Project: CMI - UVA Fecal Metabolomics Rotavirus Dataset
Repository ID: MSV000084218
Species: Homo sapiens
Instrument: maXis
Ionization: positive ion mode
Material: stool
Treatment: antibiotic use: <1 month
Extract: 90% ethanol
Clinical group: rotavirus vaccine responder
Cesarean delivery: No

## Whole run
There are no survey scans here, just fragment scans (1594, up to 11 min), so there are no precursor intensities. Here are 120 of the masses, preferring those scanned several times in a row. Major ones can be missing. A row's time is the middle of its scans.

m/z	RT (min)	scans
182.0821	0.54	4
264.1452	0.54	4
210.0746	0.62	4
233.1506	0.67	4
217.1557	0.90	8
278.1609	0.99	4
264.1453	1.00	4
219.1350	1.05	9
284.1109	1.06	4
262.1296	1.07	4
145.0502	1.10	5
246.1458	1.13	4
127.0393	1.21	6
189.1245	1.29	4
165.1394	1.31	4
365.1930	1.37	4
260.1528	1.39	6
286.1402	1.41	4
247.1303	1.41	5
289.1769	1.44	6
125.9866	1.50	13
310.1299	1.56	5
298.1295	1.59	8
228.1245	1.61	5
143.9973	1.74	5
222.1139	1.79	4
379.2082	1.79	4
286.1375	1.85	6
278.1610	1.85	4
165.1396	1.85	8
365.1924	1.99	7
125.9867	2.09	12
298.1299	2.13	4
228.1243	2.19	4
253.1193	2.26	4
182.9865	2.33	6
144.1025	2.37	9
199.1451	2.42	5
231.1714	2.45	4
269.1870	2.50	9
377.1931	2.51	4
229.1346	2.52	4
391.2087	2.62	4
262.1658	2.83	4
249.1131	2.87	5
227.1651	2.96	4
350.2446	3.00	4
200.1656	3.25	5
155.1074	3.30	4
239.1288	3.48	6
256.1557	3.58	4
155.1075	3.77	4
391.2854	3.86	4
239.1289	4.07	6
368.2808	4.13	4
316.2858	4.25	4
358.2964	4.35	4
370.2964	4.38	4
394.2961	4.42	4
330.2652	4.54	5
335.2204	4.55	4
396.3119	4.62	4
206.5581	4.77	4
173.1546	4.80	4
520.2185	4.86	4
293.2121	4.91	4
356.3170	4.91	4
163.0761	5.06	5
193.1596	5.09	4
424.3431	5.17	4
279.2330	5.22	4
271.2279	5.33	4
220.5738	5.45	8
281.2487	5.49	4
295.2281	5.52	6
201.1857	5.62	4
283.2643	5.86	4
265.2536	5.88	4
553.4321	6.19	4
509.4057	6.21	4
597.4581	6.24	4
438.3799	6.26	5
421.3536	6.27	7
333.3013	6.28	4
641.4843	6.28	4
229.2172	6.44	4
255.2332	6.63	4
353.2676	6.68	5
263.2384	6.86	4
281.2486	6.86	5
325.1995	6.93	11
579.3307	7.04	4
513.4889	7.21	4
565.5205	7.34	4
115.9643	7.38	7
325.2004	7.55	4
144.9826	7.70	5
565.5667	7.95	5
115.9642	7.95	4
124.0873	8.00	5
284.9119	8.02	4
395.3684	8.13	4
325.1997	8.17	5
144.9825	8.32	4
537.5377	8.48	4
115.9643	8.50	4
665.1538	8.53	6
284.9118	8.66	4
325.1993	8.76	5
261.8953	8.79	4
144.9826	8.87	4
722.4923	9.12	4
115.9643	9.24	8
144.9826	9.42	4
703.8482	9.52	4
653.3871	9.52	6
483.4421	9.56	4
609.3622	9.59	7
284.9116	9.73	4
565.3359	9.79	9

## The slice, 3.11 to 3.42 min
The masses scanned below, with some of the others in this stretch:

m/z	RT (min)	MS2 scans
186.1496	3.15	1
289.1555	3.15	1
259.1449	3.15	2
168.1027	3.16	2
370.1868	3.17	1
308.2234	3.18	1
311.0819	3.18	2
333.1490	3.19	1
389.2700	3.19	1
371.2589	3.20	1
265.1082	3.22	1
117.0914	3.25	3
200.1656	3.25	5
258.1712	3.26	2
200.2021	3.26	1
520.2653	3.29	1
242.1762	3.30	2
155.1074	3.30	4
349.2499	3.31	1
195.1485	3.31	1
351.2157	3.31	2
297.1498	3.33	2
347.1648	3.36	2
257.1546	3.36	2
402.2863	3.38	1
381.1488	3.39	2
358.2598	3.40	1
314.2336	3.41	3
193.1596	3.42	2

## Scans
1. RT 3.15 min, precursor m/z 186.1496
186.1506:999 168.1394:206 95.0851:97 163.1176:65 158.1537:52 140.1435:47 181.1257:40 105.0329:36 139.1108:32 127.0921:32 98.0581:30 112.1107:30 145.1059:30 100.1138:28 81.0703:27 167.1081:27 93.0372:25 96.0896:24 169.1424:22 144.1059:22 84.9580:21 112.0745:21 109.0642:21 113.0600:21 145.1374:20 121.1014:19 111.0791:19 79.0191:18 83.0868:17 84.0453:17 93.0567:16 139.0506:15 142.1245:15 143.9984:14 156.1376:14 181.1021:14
The ion is C10H20NO2+.

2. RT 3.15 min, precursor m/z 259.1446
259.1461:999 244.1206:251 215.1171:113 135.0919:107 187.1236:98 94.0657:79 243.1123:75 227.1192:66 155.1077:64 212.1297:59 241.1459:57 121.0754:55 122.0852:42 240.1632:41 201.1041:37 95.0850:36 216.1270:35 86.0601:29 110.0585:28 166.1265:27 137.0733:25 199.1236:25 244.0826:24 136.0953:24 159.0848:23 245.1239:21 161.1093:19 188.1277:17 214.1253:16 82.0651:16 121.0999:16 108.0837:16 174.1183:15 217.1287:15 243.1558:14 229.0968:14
Tentative composition C15H19N2O2+. Estimated probability 0.59.
Peak assignments:
  259.1461 = C15H19N2O2+ precursor
  244.1206 = C14H16N2O2+•
  243.1123 = C14H15N2O2+ (CH4 lost)
  229.0968 = C13H13N2O2+ (C2H6 lost)
  227.1192 = C14H15N2O+ (CH4O lost)
  216.1270 = C13H16N2O+•
  199.1236 = C13H15N2+ (C2H4O2 lost)
  187.1236 = C12H15N2+ (C3H4O2 lost)
  155.1077 = C9H15O2+ (C6H4N2 lost)
  135.0919 = C8H11N2+ (C7H8O2 lost)
  121.0754 = C7H9N2+ (C8H10O2 lost)
  95.0850 = C7H11+ (C8H8N2O2 lost)
  94.0657 = C6H8N+ (C9H11NO2 lost)
  86.0601 = C4H8NO+ (C11H11NO lost)
  82.0651 = C5H8N+ (C10H11NO2 lost)

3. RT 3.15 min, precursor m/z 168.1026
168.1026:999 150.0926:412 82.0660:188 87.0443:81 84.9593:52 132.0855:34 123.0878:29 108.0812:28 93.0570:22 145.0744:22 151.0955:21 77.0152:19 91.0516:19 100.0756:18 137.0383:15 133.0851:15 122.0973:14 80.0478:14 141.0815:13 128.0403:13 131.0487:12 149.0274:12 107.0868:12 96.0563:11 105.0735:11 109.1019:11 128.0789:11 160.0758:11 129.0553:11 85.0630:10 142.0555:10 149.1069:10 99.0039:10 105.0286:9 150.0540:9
Ion C9H14NO2+, likely [M+H]+ of C9H13NO2; structure open. A better scan would help confirm this. Estimated probability 0.75.
Peak assignments:
  168.1026 = C9H14NO2+ precursor
  150.0926 = C9H12NO+ (H2O lost)
  108.0812 = C7H10N+ (C2H4O2 lost)
  100.0756 = C5H10NO+ (C4H4O lost)
  87.0443 = C4H7O2+ (C5H7N lost)
  82.0660 = C5H8N+ (C4H6O2 lost)

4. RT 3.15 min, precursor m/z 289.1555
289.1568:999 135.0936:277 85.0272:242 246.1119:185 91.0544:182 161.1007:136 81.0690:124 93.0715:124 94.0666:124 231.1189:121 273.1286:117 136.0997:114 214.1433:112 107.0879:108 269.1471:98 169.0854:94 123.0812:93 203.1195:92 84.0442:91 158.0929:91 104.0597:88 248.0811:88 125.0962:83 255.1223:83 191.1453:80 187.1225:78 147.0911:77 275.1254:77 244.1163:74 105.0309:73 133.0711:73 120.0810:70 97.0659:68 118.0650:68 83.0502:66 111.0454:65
Ion C16H21N2O3+, likely [M+H]+ of C16H20N2O3; structure open.

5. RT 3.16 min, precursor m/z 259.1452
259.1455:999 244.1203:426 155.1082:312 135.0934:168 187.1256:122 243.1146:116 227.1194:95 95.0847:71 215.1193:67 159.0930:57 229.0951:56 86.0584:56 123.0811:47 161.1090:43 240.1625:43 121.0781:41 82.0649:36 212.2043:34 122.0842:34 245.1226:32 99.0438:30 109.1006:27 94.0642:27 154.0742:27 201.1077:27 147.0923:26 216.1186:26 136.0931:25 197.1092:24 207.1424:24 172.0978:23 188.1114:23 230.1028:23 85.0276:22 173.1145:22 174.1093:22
Ion C15H19N2O2+, likely [M+H]+ of C15H18N2O2; structure open.

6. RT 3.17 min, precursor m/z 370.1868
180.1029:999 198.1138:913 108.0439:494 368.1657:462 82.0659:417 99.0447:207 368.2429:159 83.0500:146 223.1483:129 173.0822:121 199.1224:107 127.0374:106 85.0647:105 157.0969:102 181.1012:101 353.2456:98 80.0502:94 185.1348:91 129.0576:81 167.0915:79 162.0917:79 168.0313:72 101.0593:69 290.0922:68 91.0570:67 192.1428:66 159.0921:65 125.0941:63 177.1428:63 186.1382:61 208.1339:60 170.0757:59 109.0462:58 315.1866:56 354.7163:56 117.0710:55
Tentative composition C18H28NO7+. Estimated probability 0.62.
Peak assignments:
  223.1483 = C17H19+
  208.1339 = C12H18NO2+ (C6H10O5 lost)
  198.1138 = C10H16NO3+ (C8H12O4 lost)
  181.1012 = C14H13+
  180.1029 = C10H14NO2+ (C8H14O5 lost)
  173.0822 = C8H13O4+ (C10H15NO3 lost)
  167.0915 = C6H15O5+
  162.0917 = C10H12NO+
  117.0710 = C9H9+
  108.0439 = C6H6NO+
  101.0593 = C5H9O2+
  99.0447 = C5H7O2+
  85.0647 = C5H9O+
  83.0500 = C5H7O+
  82.0659 = C5H8N+
  80.0502 = C5H6N+

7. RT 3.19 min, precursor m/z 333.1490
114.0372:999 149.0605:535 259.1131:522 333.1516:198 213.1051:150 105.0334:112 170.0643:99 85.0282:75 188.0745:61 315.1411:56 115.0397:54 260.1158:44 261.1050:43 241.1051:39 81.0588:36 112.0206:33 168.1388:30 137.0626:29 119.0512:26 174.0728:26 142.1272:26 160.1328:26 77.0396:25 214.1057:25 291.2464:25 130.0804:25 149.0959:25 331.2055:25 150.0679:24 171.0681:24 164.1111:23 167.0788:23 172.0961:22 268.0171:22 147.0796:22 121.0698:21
Ion C14H25N2O5S+, likely [M+H]+ of C14H24N2O5S; structure open. Estimated probability 0.87. Class: Carboxylic acids and derivatives.
Peak assignments:
  333.1516 = C14H25N2O5S+ precursor
  261.1050 = C14H17N2OS+
  213.1051 = C10H17N2OS+ (C4H8O4 lost)
  188.0745 = C8H14NO2S+ (C6H11NO3 lost)
  170.0643 = C8H12NOS+ (C6H13NO4 lost)
  149.0605 = C9H9O2+
  114.0372 = C5H8NS+
  105.0334 = C7H5O+
  85.0282 = C4H5O2+

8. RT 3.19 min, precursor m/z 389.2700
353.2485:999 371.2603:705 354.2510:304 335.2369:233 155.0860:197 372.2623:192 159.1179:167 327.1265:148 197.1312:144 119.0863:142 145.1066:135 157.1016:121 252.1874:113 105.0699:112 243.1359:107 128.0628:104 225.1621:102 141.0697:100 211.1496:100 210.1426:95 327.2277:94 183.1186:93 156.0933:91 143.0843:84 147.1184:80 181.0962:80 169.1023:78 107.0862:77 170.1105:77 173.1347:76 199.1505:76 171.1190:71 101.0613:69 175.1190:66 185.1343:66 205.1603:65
The ion is C24H37O4+. Estimated probability 1.00. Class: Steroids and steroid derivatives.
Peak assignments:
  371.2603 = C24H35O3+ (H2O lost)
  353.2485 = C24H33O2+ (2 H2O lost)
  335.2369 = C24H31O+ (3 H2O lost)
  252.1874 = C19H24+•
  211.1496 = C16H19+ (C8H18O4 lost)
  169.1023 = C13H13+
  159.1179 = C12H15+
  157.1016 = C12H13+
  155.0860 = C12H11+
  141.0697 = C11H9+
  128.0628 = C10H8+•
  119.0863 = C9H11+
  107.0862 = C8H11+
  105.0699 = C8H9+
Structure candidates, most likely first:
  3,12-Diketocholanic acid, CC(CCC(=O)O)C1CCC2C3CCC4CC(=O)CCC4(C)C3CC(=O)C12C as [M+H]+ 8%
  CC(CCC(=O)O)C1CCC2C3C(O)C(O)C4CC(O)CCC4(C)C3CC(O)C12C as [M+H-2H2O]+ 5%
  not listed 87%

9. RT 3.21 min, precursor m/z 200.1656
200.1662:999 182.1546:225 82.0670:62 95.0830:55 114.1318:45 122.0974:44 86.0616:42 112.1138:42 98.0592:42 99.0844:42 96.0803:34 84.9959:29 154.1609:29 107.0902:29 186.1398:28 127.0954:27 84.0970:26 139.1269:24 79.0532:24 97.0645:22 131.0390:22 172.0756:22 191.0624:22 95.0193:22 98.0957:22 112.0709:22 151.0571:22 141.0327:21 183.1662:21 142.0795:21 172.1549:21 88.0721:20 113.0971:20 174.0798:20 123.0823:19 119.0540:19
The ion is C11H22NO2+.

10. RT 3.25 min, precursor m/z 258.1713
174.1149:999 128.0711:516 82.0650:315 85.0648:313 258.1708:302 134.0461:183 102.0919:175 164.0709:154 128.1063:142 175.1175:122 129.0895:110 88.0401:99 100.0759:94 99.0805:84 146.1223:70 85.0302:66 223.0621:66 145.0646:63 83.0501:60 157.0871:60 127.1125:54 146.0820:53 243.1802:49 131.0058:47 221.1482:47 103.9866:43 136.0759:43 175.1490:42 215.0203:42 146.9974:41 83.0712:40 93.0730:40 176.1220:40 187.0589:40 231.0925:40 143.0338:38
Tentative composition C13H24NO4+. A better scan would help confirm this.

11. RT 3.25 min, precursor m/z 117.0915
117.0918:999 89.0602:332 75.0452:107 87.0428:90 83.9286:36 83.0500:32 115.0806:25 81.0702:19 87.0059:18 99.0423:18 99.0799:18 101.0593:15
Ion C6H13O2+, likely [M+H]+ of C6H12O2; structure open. A better scan would help confirm this. Estimated probability 0.89.
Peak assignments:
  117.0918 = C6H13O2+ precursor
  101.0593 = C5H9O2+ (CH4 lost)
  99.0799 = C6H11O+ (H2O lost)
  89.0602 = C4H9O2+ (C2H4 lost)
  83.0500 = C5H7O+
  81.0702 = C6H9+ (2 H2O lost)
  75.0452 = C3H7O2+ (C3H6 lost)
Structure candidates for C6H12O2 [M+H]+, most likely first:
  2-Methylvaleric Acid, CCCC(C)C(=O)O 14%
  2-ethylbutyric acid, CCC(CC)C(=O)O 12%
  hexanoate, CCCCCC(=O)O 10%
  2,2-dimethylbutyric acid, CCC(C)(C)C(=O)O 9%
  Butyl acetate, CCCCOC(C)=O 8%
  not listed 47%

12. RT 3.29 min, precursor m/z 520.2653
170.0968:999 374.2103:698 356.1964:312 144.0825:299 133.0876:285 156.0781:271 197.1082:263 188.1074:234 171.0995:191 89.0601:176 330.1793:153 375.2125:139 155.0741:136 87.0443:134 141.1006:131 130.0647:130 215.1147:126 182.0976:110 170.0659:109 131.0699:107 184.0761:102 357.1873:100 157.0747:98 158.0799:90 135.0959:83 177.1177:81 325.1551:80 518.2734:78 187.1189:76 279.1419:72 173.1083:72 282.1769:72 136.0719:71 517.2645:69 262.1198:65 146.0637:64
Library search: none. Formula: undetermined. By mass alone: 170.0968 C12H12N+, 130.0647 C9H8N+, 89.0601 C4H9O2+, 87.0443 C4H7O2+. Commonly read as 89.0601 (polyethylene glycol unit), though other structures fit.

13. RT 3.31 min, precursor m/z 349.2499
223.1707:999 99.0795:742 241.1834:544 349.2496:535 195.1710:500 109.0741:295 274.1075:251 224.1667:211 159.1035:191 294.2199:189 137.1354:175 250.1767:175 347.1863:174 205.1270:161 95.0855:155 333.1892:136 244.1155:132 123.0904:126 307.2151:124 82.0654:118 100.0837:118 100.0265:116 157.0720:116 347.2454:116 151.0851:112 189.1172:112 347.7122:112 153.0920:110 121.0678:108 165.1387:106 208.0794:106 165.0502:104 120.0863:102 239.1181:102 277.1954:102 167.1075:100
Tentative composition C20H33N2O3+.

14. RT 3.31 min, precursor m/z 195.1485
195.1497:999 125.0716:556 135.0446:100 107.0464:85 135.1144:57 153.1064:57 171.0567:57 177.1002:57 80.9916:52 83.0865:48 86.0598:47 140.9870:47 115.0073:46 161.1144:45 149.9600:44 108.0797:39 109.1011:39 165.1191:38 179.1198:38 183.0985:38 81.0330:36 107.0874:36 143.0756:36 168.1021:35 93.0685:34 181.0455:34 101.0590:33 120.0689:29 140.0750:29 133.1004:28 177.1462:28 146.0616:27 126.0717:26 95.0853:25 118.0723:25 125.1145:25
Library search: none. Formula: undetermined. By mass alone: 125.0716 C6H9N2O+, 109.1011 C8H13+, 86.0598 C4H8NO+, 83.0865 C6H11+.

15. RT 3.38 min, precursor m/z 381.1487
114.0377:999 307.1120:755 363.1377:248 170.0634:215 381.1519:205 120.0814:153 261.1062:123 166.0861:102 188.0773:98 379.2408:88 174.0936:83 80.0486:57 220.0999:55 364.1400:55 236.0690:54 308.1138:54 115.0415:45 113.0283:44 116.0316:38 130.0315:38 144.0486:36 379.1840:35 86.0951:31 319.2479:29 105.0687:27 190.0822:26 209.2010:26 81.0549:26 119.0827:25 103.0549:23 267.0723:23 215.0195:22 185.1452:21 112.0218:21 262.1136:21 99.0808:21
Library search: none. Formula candidates: C18H25N2O5S+ 0.41. Losses from the precursor: H2O to 363.1377. By mass alone: 120.0814 C8H10N+. Commonly read as 120.0814 (phenylalanine immonium), though other structures fit.

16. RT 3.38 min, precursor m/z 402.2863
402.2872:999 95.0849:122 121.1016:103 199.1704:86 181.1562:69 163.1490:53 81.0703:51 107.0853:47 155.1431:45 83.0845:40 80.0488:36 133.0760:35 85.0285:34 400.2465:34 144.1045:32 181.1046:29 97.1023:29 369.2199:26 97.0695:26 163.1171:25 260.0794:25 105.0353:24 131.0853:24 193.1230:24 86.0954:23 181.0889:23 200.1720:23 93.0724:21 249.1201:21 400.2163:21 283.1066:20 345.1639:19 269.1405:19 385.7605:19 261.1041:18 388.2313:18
Tentative composition C21H40NO6+. Estimated probability 0.73.
Peak assignments:
  402.2872 = C21H40NO6+ precursor
  199.1704 = C12H23O2+
  193.1230 = C12H17O2+
  181.0889 = C13H11N+•
  163.1490 = C12H19+
  155.1431 = C10H19O+
  131.0853 = C10H11+
  121.1016 = C9H13+
  107.0853 = C8H11+
  97.1023 = C7H13+
  95.0849 = C7H11+
  85.0285 = C4H5O2+
  81.0703 = C6H9+
  80.0488 = C5H6N+

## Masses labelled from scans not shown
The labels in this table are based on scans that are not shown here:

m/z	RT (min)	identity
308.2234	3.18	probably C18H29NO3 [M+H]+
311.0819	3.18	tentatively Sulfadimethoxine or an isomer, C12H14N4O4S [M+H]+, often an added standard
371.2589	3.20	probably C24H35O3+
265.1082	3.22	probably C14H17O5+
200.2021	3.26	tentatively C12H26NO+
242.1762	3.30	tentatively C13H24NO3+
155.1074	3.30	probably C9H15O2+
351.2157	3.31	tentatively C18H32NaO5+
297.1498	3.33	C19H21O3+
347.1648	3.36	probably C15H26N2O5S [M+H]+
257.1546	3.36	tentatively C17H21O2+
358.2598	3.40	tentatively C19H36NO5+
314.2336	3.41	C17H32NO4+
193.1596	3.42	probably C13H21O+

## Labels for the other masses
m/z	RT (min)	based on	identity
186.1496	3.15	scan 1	probably C10H20NO2+
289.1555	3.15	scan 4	probably C16H20N2O3 [M+H]+
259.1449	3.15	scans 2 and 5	probably C15H18N2O2 [M+H]+
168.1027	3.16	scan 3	probably C9H13NO2 [M+H]+
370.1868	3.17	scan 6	tentatively C18H28NO7+
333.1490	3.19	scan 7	probably C14H24N2O5S [M+H]+
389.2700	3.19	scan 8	C24H37O4+
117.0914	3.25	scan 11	probably C6H12O2 [M+H]+
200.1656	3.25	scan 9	probably C11H22NO2+
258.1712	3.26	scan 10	tentatively C13H24NO4+
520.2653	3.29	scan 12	unknown
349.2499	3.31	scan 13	tentatively C20H33N2O3+
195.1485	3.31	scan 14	unknown
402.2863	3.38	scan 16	tentatively C21H40NO6+
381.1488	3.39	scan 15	unknown